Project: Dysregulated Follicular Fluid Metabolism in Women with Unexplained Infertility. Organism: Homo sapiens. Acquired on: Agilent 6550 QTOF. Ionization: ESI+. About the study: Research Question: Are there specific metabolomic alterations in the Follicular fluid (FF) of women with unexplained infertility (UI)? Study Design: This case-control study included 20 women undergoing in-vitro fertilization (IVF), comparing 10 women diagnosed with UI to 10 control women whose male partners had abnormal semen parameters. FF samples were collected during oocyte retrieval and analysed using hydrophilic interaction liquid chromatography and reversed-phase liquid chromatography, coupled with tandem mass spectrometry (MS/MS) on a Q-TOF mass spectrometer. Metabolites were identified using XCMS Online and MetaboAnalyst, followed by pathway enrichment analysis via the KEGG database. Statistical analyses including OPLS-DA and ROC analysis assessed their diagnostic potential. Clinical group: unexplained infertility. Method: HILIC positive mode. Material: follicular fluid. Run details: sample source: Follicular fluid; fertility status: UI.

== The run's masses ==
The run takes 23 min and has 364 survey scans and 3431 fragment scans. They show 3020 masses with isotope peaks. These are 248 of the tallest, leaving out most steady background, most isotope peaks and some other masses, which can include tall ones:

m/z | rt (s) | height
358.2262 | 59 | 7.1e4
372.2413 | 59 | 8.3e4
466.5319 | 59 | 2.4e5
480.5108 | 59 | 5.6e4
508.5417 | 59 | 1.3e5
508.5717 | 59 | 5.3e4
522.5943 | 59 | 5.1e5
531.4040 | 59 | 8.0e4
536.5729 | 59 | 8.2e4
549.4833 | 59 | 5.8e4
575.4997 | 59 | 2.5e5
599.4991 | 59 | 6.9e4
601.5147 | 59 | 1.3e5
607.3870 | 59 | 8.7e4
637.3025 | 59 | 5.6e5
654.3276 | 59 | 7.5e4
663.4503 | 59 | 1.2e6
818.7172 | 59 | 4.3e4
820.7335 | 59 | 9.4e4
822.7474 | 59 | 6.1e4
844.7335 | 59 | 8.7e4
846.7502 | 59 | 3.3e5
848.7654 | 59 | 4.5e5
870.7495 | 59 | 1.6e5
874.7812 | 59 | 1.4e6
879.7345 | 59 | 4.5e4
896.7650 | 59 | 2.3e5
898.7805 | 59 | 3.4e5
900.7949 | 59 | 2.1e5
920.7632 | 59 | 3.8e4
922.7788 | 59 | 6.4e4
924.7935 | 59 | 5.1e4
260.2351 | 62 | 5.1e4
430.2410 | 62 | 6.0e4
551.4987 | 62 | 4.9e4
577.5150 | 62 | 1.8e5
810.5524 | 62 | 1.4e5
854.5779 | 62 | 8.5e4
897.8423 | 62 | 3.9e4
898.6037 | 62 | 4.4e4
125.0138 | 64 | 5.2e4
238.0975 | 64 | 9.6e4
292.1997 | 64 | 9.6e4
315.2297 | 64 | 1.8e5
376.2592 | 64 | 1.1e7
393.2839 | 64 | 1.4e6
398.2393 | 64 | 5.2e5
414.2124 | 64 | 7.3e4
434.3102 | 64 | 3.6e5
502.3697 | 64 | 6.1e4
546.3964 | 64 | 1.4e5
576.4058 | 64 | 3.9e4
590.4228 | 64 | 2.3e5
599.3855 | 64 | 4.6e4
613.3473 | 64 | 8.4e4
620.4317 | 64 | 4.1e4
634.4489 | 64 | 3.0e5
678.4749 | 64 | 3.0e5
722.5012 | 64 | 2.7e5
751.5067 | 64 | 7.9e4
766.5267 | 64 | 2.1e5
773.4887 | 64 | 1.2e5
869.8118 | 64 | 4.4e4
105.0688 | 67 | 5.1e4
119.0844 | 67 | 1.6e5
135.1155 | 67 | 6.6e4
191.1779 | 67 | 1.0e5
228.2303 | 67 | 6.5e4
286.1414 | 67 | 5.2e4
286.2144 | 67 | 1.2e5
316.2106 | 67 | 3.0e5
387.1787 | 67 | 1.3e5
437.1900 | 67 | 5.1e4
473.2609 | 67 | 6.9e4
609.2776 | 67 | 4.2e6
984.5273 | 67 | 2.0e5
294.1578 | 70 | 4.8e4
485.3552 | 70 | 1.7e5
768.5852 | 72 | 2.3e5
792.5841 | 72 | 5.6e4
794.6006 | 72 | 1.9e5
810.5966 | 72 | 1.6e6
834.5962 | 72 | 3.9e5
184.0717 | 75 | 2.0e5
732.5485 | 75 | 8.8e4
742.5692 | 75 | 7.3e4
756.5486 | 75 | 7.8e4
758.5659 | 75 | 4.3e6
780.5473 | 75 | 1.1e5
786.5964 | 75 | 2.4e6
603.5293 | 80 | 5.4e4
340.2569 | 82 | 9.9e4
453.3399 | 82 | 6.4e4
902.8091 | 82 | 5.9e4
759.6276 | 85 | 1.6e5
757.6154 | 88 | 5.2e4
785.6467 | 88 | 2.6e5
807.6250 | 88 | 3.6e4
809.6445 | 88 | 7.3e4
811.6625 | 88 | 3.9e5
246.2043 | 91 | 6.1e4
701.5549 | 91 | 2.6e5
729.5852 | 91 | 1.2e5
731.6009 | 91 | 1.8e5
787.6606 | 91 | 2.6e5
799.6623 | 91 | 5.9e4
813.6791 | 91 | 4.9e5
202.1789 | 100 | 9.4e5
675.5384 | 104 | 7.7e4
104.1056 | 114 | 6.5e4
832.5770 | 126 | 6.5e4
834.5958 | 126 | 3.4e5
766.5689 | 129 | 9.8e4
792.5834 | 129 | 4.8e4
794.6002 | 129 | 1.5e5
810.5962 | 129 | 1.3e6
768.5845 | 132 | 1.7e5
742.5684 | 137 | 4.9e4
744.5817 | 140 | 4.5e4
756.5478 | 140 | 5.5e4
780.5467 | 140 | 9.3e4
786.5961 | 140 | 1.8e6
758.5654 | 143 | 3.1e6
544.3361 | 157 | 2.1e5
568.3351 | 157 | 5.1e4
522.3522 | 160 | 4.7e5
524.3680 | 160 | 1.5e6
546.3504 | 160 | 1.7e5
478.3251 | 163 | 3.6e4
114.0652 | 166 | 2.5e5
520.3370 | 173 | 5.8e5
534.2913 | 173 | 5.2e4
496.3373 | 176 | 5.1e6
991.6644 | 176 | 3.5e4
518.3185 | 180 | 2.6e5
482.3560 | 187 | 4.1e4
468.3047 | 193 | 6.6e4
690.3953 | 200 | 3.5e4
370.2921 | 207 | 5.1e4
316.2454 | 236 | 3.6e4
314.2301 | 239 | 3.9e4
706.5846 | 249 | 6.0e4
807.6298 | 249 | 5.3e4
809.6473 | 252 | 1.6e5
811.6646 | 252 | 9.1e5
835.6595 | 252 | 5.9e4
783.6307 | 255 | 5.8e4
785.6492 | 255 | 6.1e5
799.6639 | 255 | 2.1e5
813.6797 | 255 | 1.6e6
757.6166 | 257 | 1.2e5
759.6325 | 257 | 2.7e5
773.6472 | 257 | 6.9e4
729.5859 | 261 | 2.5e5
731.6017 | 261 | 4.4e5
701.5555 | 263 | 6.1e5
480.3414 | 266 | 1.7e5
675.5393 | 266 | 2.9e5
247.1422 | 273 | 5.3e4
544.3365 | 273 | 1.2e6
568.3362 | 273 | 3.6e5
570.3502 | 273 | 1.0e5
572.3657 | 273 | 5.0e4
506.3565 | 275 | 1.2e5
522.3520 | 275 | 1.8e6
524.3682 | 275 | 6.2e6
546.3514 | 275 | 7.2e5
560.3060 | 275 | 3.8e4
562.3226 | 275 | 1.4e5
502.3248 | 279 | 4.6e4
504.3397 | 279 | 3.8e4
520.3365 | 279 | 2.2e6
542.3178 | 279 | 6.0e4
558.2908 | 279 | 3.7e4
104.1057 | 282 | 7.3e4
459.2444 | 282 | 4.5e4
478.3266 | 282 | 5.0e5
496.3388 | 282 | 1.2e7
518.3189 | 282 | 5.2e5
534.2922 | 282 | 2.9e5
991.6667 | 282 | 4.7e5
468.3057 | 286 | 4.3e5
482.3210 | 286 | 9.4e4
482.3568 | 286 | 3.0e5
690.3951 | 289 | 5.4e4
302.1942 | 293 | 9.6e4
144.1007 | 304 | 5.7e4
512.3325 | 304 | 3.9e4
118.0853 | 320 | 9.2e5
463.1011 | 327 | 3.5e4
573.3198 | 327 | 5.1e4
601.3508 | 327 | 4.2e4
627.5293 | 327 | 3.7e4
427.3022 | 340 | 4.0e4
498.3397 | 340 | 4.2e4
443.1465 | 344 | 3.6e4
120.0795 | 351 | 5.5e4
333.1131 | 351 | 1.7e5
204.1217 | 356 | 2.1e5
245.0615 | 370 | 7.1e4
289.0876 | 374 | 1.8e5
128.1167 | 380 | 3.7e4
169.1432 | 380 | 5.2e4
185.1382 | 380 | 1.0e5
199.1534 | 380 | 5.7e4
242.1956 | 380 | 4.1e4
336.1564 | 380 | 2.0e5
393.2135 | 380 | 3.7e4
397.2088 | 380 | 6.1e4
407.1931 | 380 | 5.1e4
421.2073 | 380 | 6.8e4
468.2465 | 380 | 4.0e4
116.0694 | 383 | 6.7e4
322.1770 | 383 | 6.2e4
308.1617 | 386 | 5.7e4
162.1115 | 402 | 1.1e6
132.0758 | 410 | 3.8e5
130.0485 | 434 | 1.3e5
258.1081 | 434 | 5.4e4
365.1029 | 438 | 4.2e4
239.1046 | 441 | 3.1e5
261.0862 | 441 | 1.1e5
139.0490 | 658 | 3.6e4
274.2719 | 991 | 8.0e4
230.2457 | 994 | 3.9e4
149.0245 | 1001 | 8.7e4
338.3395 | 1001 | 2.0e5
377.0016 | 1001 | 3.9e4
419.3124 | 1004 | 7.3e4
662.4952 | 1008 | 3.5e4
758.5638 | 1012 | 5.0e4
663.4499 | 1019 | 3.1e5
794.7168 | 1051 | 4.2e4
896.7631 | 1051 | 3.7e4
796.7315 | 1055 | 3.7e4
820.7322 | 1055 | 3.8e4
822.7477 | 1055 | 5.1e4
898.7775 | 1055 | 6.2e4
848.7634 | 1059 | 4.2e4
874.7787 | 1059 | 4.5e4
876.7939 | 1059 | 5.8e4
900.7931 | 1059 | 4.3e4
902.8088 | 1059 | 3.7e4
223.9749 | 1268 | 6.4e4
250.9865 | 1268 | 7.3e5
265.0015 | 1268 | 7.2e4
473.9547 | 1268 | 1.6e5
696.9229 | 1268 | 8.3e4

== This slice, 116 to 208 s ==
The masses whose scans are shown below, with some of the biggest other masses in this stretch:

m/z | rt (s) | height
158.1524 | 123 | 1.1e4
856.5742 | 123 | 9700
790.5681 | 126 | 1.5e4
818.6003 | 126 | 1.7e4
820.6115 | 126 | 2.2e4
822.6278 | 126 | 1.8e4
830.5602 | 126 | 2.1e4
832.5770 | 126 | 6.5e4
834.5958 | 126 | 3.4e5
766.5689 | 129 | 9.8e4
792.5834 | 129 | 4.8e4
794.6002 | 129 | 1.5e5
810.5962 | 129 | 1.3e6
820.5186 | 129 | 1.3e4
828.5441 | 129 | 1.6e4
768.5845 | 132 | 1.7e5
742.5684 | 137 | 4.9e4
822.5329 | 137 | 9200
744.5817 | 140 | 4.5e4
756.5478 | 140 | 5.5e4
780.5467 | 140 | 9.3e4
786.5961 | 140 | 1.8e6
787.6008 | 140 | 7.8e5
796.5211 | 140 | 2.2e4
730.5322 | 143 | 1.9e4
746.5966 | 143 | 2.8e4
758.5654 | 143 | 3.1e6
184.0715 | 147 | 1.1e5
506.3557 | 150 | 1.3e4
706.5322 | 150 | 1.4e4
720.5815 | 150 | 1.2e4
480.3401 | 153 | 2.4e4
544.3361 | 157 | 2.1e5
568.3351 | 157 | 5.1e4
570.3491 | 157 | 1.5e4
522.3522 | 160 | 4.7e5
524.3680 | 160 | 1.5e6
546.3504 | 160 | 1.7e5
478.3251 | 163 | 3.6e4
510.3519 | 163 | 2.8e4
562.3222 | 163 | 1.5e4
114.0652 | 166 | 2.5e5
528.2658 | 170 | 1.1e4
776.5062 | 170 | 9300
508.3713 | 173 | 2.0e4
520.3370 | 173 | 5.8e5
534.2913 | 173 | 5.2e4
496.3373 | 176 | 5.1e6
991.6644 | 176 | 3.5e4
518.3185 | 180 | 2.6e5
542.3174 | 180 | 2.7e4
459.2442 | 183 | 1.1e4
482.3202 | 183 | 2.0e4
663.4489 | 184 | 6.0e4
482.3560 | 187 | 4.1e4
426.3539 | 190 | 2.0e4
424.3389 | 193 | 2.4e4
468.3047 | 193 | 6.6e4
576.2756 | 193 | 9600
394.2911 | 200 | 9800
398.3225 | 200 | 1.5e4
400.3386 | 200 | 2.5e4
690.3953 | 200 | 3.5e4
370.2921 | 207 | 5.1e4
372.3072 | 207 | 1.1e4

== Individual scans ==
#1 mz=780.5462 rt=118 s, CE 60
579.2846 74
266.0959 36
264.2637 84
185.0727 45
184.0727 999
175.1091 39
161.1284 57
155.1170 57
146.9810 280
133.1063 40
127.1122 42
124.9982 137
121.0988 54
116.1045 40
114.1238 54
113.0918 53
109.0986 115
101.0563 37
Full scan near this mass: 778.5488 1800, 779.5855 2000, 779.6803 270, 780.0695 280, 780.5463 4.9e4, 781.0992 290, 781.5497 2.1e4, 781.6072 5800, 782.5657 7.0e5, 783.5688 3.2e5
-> Composition C42H80NNaO8P+; not identified further. Another ion of the same compound would help confirm this.

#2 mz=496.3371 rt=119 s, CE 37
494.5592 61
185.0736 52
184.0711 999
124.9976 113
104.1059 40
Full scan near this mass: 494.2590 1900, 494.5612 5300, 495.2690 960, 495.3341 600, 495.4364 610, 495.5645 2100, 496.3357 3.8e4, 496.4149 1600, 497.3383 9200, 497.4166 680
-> lysophosphatidylcholine; LPC 16:0; C24H50NO7P; [M+H]+.
Peak formulas, by exact mass: m/z 184.0711 C5H15NO4P+; m/z 104.1059 C5H14NO+

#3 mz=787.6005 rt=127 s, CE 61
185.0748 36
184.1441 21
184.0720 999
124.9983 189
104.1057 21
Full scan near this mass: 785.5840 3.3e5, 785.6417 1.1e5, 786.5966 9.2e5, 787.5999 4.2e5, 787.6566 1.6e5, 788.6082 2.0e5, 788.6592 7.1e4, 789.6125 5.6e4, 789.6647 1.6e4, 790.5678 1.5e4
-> Tentative composition C44H85NO8P+. The selected precursor is its M+1 isotope peak.

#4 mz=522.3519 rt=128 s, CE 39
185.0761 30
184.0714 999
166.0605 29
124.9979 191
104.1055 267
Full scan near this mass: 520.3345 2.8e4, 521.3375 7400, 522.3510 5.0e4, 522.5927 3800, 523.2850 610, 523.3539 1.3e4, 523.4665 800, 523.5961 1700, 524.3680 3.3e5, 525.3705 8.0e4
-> [M+H]+ of LPC 18:1, C26H52NO7P (rule-based lipid annotation).
Peak formulas, by exact mass: m/z 184.0714 C5H15NO4P+; m/z 124.9979 C2H6O4P+; m/z 104.1055 C5H14NO+

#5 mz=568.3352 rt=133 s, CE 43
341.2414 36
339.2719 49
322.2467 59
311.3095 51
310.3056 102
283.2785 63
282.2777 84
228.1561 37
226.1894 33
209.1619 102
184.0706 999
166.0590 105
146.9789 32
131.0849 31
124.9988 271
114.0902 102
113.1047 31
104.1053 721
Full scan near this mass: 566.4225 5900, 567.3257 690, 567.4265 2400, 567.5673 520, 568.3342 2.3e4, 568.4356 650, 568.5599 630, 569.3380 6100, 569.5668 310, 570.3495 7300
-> A weak lead: LPC 22:6, C30H50NO7P, [M+H]+. This spectrum alone may not be enough to confirm it.
Peak formulas, by exact mass: m/z 322.2467 C16H37NO3P+; m/z 184.0706 C5H15NO4P+; m/z 124.9988 C2H6O4P+; m/z 114.0902 C6H12NO+; m/z 104.1053 C5H14NO+

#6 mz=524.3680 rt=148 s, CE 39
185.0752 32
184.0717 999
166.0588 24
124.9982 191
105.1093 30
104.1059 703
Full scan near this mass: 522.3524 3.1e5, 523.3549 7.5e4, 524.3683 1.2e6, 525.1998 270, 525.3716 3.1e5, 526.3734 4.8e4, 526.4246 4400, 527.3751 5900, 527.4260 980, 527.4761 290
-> Fragments are those of a lysophosphatidylcholine. Mass fits LPC 18:0, C26H54NO7P, as [M+H]+.
Peak formulas, by exact mass: m/z 184.0717 C5H15NO4P+; m/z 124.9982 C2H6O4P+; m/z 104.1059 C5H14NO+

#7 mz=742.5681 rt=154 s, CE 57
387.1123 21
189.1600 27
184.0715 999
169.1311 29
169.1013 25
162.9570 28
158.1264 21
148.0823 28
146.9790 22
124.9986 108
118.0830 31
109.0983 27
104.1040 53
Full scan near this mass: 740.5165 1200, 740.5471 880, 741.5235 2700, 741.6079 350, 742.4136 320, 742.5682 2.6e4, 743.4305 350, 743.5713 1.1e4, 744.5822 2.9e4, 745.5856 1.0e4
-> Ion C42H81NO7P+, likely [M+H]+ of C42H80NO7P; structure open. Class: Glycerophospholipids. This scan alone may not settle the call.
Peak formulas, by exact mass: m/z 184.0715 C5H15NO4P+; m/z 124.9986 C2H6O4P+

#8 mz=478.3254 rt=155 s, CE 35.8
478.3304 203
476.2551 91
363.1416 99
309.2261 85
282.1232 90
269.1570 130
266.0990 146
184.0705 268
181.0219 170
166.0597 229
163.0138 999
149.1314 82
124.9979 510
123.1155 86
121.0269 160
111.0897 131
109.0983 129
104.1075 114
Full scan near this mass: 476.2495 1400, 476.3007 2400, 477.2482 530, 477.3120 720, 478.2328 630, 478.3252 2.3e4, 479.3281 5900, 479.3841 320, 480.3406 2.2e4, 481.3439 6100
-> Tentative composition C24H49NO6P+. This scan alone may not settle the call.
Peak formulas, by exact mass: m/z 163.0138 C5H8O4P+; m/z 149.1314 C11H17+; m/z 124.9979 C2H6O4P+; m/z 123.1155 C9H15+; m/z 121.0269 C7H5O2+

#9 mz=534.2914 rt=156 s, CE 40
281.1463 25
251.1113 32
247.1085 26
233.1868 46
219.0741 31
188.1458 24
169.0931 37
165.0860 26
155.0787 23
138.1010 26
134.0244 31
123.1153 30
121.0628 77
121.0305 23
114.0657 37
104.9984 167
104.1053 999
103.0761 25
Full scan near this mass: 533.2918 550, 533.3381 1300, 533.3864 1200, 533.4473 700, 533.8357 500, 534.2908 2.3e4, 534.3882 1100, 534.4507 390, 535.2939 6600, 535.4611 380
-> This mass peaks at the same time as that of scan 2, and together they fit one molecule, C24H50NO7P, as [M+H]+ there and [M+K]+ here. Likely the lipid LPC 16:0 (C24H50NO7P, [M+K]+). Another ion of the same compound would help confirm this.
Peak formulas, by exact mass: m/z 233.1868 C16H25O+; m/z 121.0628 C8H9O+; m/z 104.1053 C5H14NO+

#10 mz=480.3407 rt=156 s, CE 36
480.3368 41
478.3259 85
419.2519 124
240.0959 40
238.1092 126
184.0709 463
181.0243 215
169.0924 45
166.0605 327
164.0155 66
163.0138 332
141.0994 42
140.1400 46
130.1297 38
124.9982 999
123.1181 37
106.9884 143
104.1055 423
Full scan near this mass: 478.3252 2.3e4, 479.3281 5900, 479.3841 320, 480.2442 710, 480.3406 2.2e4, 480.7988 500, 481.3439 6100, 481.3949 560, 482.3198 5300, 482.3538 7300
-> Ion C24H51NO6P+, likely [M+H]+ of C24H50NO6P; structure open.
Peak formulas, by exact mass: m/z 480.3368 C24H51NO6P+ (precursor); m/z 184.0709 C5H15NO4P+; m/z 181.0243 C5H10O5P+; m/z 166.0605 C5H13NO3P+; m/z 163.0138 C5H8O4P+; m/z 124.9982 C2H6O4P+; m/z 106.9884 C2H4O3P+; m/z 104.1055 C5H14NO+

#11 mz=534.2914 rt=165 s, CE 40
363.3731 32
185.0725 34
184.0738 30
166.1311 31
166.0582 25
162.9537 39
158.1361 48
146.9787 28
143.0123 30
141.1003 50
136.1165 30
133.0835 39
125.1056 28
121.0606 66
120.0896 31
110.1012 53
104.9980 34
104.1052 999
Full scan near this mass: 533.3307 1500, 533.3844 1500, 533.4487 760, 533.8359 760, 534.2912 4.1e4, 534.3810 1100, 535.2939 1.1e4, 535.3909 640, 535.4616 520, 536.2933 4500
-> This mass peaks at the same time as that of scan 2, and the two masses fit one molecule, C24H50NO7P, as [M+H]+ there and [M+K]+ here. Likely the lipid LPC 16:0 (C24H50NO7P, [M+K]+). This scan alone may not settle the call.
Peak formulas, by exact mass: m/z 104.1052 C5H14NO+

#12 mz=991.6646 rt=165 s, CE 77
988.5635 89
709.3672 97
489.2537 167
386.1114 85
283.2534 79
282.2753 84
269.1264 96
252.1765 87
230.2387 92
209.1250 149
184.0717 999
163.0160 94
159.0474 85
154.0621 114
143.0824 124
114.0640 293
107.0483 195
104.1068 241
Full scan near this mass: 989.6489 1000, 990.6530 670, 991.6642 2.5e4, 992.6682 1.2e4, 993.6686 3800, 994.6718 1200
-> This mass peaks at the same time as that of scan 2, and the two masses fit one molecule, C24H50NO7P, as [M+H]+ there and [2M+H]+ here. Likely the lipid LPC 16:0 (C24H50NO7P, [2M+H]+). Another ion of the same compound would help confirm this.
Peak formulas, by exact mass: m/z 386.1114 C20H21NO5P+; m/z 269.1264 C16H17N2O2+; m/z 184.0717 C5H15NO4P+; m/z 154.0621 C4H13NO3P+; m/z 107.0483 C7H7O+; m/z 104.1068 C5H14NO+

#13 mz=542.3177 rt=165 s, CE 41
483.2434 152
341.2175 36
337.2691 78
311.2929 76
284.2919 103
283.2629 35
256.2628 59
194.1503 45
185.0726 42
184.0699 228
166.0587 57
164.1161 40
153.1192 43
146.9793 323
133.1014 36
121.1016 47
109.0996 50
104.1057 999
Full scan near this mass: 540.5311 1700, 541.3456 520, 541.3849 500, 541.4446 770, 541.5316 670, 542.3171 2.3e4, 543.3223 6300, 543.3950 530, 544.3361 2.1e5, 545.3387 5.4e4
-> Likely the lipid LPC 18:2 (C26H50NO7P, [M+Na]+).
Peak formulas, by exact mass: m/z 483.2434 C23H41NaO7P+ (C3H9N lost); m/z 337.2691 C19H38NaO3+; m/z 284.2919 C18H38NO+; m/z 194.1503 C10H21NNaO+; m/z 109.0996 C8H13+; m/z 104.1057 C5H14NO+

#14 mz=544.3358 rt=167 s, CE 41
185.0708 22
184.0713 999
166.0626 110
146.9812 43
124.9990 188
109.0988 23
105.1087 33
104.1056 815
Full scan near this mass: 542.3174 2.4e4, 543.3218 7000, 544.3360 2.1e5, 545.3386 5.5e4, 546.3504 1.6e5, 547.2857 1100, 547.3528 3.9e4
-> This mass peaks at the same time as that of scan 4, and together they fit one molecule, C26H52NO7P, as [M+H]+ there and [M+Na]+ here. Going by this scan only: Likely the lipid LPC 20:4 (C28H50NO7P, [M+H]+).
Peak formulas, by exact mass: m/z 184.0713 C5H15NO4P+; m/z 166.0626 C12H8N+; m/z 124.9990 C2H6O4P+; m/z 104.1056 C5H14NO+

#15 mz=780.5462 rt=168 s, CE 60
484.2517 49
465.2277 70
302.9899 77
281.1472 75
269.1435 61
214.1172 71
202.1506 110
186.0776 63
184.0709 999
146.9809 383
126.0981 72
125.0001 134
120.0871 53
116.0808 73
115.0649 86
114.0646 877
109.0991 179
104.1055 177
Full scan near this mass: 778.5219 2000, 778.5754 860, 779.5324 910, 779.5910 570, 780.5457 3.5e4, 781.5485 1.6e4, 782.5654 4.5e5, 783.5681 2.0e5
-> Tentative composition C44H79NO8P+. This scan alone may not settle the call.

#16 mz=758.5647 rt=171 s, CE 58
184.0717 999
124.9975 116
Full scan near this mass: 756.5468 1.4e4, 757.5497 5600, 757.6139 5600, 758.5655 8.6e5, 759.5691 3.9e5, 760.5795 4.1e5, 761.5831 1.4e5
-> This mass peaks at the same time as that of scan 1, and together they fit one molecule, C42H80NO8P, as [M+Na]+ there and [M+H]+ here. That would make the ion C42H81NO8P+.
Peak formulas, by exact mass: m/z 184.0717 C5H15NO4P+

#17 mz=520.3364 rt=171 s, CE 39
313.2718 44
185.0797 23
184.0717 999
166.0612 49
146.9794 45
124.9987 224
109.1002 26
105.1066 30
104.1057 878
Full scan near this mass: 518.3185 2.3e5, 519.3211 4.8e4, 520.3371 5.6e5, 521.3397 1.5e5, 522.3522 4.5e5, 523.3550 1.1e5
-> Ion C26H51NO7P+, likely [M+H]+ of C26H50NO7P; structure open. Class: Glycerophospholipids.
Peak formulas, by exact mass: m/z 184.0717 C5H15NO4P+; m/z 166.0612 C5H13NO3P+; m/z 124.9987 C2H6O4P+; m/z 104.1057 C5H14NO+

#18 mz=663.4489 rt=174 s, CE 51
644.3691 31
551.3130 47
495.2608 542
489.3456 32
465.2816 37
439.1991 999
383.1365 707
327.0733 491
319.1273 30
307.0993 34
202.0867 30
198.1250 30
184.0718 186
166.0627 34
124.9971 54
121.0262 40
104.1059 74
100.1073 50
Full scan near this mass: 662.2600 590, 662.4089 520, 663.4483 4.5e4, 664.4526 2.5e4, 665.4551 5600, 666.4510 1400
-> Small ions: 104.1059 C5H14NO+. No confident formula. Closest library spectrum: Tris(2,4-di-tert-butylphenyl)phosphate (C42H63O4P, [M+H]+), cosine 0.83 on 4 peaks; too weak to name it.

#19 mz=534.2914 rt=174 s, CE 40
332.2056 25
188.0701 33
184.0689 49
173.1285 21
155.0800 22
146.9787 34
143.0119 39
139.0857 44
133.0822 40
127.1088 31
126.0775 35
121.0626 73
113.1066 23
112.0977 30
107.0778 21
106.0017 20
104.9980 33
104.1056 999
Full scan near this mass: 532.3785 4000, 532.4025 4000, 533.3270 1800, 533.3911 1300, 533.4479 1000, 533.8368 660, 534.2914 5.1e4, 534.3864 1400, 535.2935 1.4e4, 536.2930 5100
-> This mass peaks at the same time as that of scan 2, and together they fit one molecule, C24H50NO7P, as [M+H]+ there and [M+K]+ here. Likely the lipid LPC 16:0 (C24H50NO7P, [M+K]+). This scan alone may not settle the call.
Peak formulas, by exact mass: m/z 104.1056 C5H14NO+

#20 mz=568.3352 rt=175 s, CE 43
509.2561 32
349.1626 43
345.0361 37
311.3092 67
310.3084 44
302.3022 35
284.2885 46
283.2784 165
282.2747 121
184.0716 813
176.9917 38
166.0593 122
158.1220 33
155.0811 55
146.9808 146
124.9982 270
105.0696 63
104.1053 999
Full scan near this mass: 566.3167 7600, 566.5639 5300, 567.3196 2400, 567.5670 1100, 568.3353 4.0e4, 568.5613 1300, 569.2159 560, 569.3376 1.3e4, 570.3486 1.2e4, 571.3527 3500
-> A weak lead: LPC 20:3, C28H52NO7P, [M+Na]+. Another ion of the same compound would help confirm this.
Peak formulas, by exact mass: m/z 310.3084 C20H40NO+; m/z 146.9808 C2H5NaO4P+; m/z 105.0696 C8H9+; m/z 104.1053 C5H14NO+

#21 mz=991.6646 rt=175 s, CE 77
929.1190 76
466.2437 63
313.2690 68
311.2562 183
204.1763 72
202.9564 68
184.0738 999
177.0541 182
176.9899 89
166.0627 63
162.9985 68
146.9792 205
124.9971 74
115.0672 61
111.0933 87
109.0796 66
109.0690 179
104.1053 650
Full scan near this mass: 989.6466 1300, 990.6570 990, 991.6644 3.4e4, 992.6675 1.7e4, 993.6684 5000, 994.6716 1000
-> This mass peaks at the same time as that of scan 2, and the two masses fit one molecule, C24H50NO7P, as [M+H]+ there and [2M+H]+ here. Likely the lipid LPC 16:0 (C24H50NO7P, [2M+H]+). Another ion of the same compound would help confirm this.
Peak formulas, by exact mass: m/z 466.2437 C21H42NO6P2+; m/z 202.9564 C2H4O9P+; m/z 177.0541 C2H15N2O3P2+; m/z 166.0627 C12H8N+; m/z 162.9985 CH8O7P+; m/z 146.9792 C3HNO6+•; m/z 124.9971 C4HN2O3+; m/z 104.1053 C5H14NO+

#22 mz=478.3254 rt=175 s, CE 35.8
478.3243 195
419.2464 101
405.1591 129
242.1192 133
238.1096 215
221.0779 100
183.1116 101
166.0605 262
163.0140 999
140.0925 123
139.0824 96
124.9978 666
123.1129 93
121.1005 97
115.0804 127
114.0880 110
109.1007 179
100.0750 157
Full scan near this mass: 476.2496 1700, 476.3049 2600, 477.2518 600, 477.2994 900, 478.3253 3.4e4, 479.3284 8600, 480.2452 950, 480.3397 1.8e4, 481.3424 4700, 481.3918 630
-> Tentative composition C24H49NO6P+. This scan alone may not settle the call.
Peak formulas, by exact mass: m/z 478.3243 C24H49NO6P+ (precursor); m/z 166.0605 C5H13NO3P+; m/z 163.0140 C5H8O4P+; m/z 124.9978 C2H6O4P+; m/z 121.1005 C9H13+; m/z 109.1007 C8H13+; m/z 100.0750 C5H10NO+

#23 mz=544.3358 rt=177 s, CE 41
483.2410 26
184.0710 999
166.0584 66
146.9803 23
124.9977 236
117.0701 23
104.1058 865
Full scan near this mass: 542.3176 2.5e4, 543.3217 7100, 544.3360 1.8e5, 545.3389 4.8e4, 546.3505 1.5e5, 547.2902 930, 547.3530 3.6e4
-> This mass peaks at the same time as that of scan 4, and the two masses fit one molecule, C26H52NO7P, as [M+H]+ there and [M+Na]+ here. Without that clue: Likely the lipid LPC 20:4 (C28H50NO7P, [M+H]+).
Peak formulas, by exact mass: m/z 184.0710 C5H15NO4P+; m/z 124.9977 C2H6O4P+; m/z 104.1058 C5H14NO+

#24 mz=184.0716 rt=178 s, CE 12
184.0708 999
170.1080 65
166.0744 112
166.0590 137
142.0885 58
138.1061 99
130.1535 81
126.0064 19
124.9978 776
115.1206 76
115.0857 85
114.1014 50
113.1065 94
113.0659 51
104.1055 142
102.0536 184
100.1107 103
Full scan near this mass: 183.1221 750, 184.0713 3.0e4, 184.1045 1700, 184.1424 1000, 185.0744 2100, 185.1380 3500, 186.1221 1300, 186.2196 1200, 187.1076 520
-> Elutes with scan 16, whose fragments include this mass, so it may be a piece broken off in the ion source. Without that clue: Composition C5H15NO4P+; not identified further. This scan alone may not settle the call.
Peak formulas, by exact mass: m/z 184.0708 C5H15NO4P+ (precursor); m/z 124.9978 C2H6O4P+ (C3H9N lost); m/z 104.1055 C5H14NO+ (HPO3 lost)

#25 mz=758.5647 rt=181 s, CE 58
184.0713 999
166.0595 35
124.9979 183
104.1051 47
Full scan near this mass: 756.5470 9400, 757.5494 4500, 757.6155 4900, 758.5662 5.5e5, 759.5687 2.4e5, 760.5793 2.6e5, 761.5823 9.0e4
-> This mass peaks at the same time as that of scan 1, and the two masses fit one molecule, C42H80NO8P, as [M+Na]+ there and [M+H]+ here. The ion is then C42H81NO8P+.
Peak formulas, by exact mass: m/z 184.0713 C5H15NO4P+; m/z 124.9979 C2H6O4P+; m/z 104.1051 C5H14NO+

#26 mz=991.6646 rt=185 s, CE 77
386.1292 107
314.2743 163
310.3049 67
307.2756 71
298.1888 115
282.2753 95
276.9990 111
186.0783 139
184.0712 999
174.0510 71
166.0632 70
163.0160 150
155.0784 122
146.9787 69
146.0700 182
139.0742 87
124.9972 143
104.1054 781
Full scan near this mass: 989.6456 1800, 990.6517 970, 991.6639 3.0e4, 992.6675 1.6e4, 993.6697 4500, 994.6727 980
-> This mass peaks at the same time as that of scan 2, and the two masses fit one molecule, C24H50NO7P, as [M+H]+ there and [2M+H]+ here. A weak lead: LPC 16:0 or its isomer PC O-16:0, C24H50NO7P, [2M+H]+. Another ion of the same compound would help confirm this.
Peak formulas, by exact mass: m/z 386.1292 C10H30NO10P2+; m/z 184.0712 C5H15NO4P+; m/z 174.0510 C3H13NO5P+; m/z 166.0632 C12H8N+; m/z 139.0742 C8H11O2+; m/z 124.9972 C4HN2O3+; m/z 104.1054 C5H14NO+

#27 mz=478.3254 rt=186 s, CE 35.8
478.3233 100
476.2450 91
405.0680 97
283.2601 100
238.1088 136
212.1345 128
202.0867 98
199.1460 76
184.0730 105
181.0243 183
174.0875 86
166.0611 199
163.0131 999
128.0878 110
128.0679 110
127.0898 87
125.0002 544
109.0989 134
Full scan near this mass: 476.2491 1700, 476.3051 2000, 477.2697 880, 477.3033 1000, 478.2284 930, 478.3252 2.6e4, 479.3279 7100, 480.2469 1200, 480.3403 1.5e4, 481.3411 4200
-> Tentative composition C24H49NO6P+. This scan alone may not settle the call.
Peak formulas, by exact mass: m/z 478.3233 C24H49NO6P+ (precursor); m/z 283.2601 C18H35O2+ (C6H14NO4P lost); m/z 199.1460 C15H19+; m/z 181.0243 C5H10O5P+; m/z 166.0611 C5H13NO3P+; m/z 163.0131 C5H8O4P+

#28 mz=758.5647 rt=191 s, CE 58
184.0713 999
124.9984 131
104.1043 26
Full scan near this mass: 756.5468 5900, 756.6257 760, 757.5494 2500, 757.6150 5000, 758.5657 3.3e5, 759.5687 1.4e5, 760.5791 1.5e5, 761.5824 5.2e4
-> This mass peaks at the same time as that of scan 1, and together they fit one molecule, C42H80NO8P, as [M+Na]+ there and [M+H]+ here. That would make the ion C42H81NO8P+.
Peak formulas, by exact mass: m/z 184.0713 C5H15NO4P+; m/z 124.9984 C2H6O4P+

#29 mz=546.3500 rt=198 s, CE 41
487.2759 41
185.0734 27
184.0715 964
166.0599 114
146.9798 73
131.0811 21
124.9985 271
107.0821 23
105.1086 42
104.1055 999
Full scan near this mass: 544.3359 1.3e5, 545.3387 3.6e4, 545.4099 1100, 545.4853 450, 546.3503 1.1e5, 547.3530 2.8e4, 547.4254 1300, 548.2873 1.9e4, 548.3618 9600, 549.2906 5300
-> This mass peaks at the same time as that of scan 6, and together they fit one molecule, C26H54NO7P, as [M+H]+ there and [M+Na]+ here. So this ion is probably C26H54NNaO7P+.
Peak formulas, by exact mass: m/z 487.2759 C23H45NaO7P+ (C3H9N lost); m/z 166.0599 C9H10O3+•; m/z 146.9798 C2H5NaO4P+; m/z 104.1055 C5H14NO+

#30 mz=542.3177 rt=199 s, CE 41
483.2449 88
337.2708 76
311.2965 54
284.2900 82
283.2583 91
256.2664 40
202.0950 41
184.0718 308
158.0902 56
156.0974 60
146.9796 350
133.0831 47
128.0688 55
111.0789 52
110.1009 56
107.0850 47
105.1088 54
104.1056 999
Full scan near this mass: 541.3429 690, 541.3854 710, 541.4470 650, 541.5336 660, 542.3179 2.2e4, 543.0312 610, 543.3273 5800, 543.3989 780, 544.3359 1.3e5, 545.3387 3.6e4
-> Likely the lipid LPC 18:2 (C26H50NO7P, [M+Na]+).
Peak formulas, by exact mass: m/z 483.2449 C23H41NaO7P+ (C3H9N lost); m/z 337.2708 C21H37O3+; m/z 156.0974 C6H15NNaO2+; m/z 146.9796 C2H5NaO4P+; m/z 128.0688 C6H10NO2+; m/z 111.0789 C7H11O+; m/z 107.0850 C8H11+; m/z 104.1056 C5H14NO+

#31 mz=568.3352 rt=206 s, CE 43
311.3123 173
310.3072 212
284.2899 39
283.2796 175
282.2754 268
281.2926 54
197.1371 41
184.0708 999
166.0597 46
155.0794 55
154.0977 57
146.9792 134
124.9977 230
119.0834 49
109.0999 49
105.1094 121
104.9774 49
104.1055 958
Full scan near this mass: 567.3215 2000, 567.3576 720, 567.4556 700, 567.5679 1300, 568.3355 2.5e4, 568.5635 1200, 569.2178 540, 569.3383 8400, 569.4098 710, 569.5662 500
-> Composition C30H51NO7P+; not identified further. Class: Glycerophospholipids. This scan alone may not settle the call.
Peak formulas, by exact mass: m/z 310.3072 C20H40NO+; m/z 184.0708 C5H15NO4P+; m/z 124.9977 C2H6O4P+; m/z 119.0834 C9H11+; m/z 109.0999 C8H13+; m/z 104.1055 C5H14NO+

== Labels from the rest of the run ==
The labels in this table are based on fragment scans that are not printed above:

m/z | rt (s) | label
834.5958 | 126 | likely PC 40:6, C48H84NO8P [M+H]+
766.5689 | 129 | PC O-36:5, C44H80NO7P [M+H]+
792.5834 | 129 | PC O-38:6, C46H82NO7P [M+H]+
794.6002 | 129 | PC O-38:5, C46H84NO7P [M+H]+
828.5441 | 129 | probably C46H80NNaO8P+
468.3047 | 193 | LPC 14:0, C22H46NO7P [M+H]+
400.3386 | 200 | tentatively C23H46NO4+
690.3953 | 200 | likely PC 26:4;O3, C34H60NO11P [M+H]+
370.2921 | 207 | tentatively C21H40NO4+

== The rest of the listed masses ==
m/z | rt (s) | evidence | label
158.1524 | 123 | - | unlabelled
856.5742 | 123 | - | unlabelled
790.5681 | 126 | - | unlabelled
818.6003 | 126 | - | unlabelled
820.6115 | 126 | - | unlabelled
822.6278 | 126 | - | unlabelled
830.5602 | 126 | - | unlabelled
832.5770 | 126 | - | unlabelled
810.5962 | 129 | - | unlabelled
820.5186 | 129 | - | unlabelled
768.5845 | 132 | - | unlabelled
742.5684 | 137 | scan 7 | probably C42H80NO7P [M+H]+
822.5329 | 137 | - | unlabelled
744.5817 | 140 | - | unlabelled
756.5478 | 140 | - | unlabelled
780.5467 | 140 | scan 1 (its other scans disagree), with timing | probably [M+Na]+ of the molecule that gives 758.5654 (C42H80NO8P)
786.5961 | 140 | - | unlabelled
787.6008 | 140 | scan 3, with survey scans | probably an isotope peak of 786.5961
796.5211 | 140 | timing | probably [M+K]+ of the molecule that gives 758.5654 (C42H80NO8P)
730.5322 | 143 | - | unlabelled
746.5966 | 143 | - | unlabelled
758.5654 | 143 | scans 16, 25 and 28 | probably C42H80NO8P [M+H]+
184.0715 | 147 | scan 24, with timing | C5H15NO4P+, probably an in-source fragment of the molecule that gives 758.5654 (C42H80NO8P)
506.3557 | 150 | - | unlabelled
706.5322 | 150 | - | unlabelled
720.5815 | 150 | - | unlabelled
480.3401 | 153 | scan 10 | probably C24H50NO6P [M+H]+
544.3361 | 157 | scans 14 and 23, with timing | likely LPC 20:4, C28H50NO7P [M+H]+, though it may just be [M+Na]+ of the molecule that gives 522.3522 (LPC 18:1)
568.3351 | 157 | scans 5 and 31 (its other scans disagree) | tentatively LPC 22:6, C30H50NO7P [M+H]+
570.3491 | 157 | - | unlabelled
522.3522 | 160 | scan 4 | LPC 18:1, C26H52NO7P [M+H]+
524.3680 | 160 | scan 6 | LPC 18:0, C26H54NO7P [M+H]+
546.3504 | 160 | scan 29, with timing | probably [M+Na]+ of the molecule that gives 524.3680 (LPC 18:0)
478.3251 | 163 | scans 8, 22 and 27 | tentatively C24H49NO6P+
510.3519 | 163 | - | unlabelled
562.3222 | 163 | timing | probably [M+K]+ of the molecule that gives 524.3680 (LPC 18:0)
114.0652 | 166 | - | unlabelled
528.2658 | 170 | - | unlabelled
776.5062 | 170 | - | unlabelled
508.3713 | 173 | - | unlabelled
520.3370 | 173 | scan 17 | probably C26H50NO7P [M+H]+
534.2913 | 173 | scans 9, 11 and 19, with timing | probably [M+K]+ of the molecule that gives 496.3373 (LPC 16:0)
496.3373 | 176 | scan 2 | LPC 16:0, C24H50NO7P [M+H]+
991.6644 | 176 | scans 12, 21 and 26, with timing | probably [2M+H]+ of the molecule that gives 496.3373 (LPC 16:0)
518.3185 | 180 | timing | probably [M+Na]+ of the molecule that gives 496.3373 (LPC 16:0)
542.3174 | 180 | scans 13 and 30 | likely LPC 18:2, C26H50NO7P [M+Na]+
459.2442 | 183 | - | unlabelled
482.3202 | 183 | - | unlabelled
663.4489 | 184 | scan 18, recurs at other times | unlabelled (perhaps background, or a peak's tail)
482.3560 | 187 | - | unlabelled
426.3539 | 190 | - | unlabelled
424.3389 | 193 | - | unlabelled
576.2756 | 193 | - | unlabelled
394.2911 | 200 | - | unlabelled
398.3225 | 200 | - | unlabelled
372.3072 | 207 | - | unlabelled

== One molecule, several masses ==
- At 143 s, 4 masses probably come from one molecule, C42H80NO8P: 758.5654 [M+H]+, 780.5467 [M+Na]+, 796.5211 [M+K]+ and 184.0715 fragment.
- At 160 s, 3 masses probably come from one molecule, LPC 18:0 (C26H54NO7P): 524.3680 [M+H]+, 546.3504 [M+Na]+ and 562.3222 [M+K]+.
- At 176 s, 4 masses probably come from one molecule, LPC 16:0 (C24H50NO7P): 496.3373 [M+H]+, 518.3185 [M+Na]+, 534.2913 [M+K]+ and 991.6644 [2M+H]+.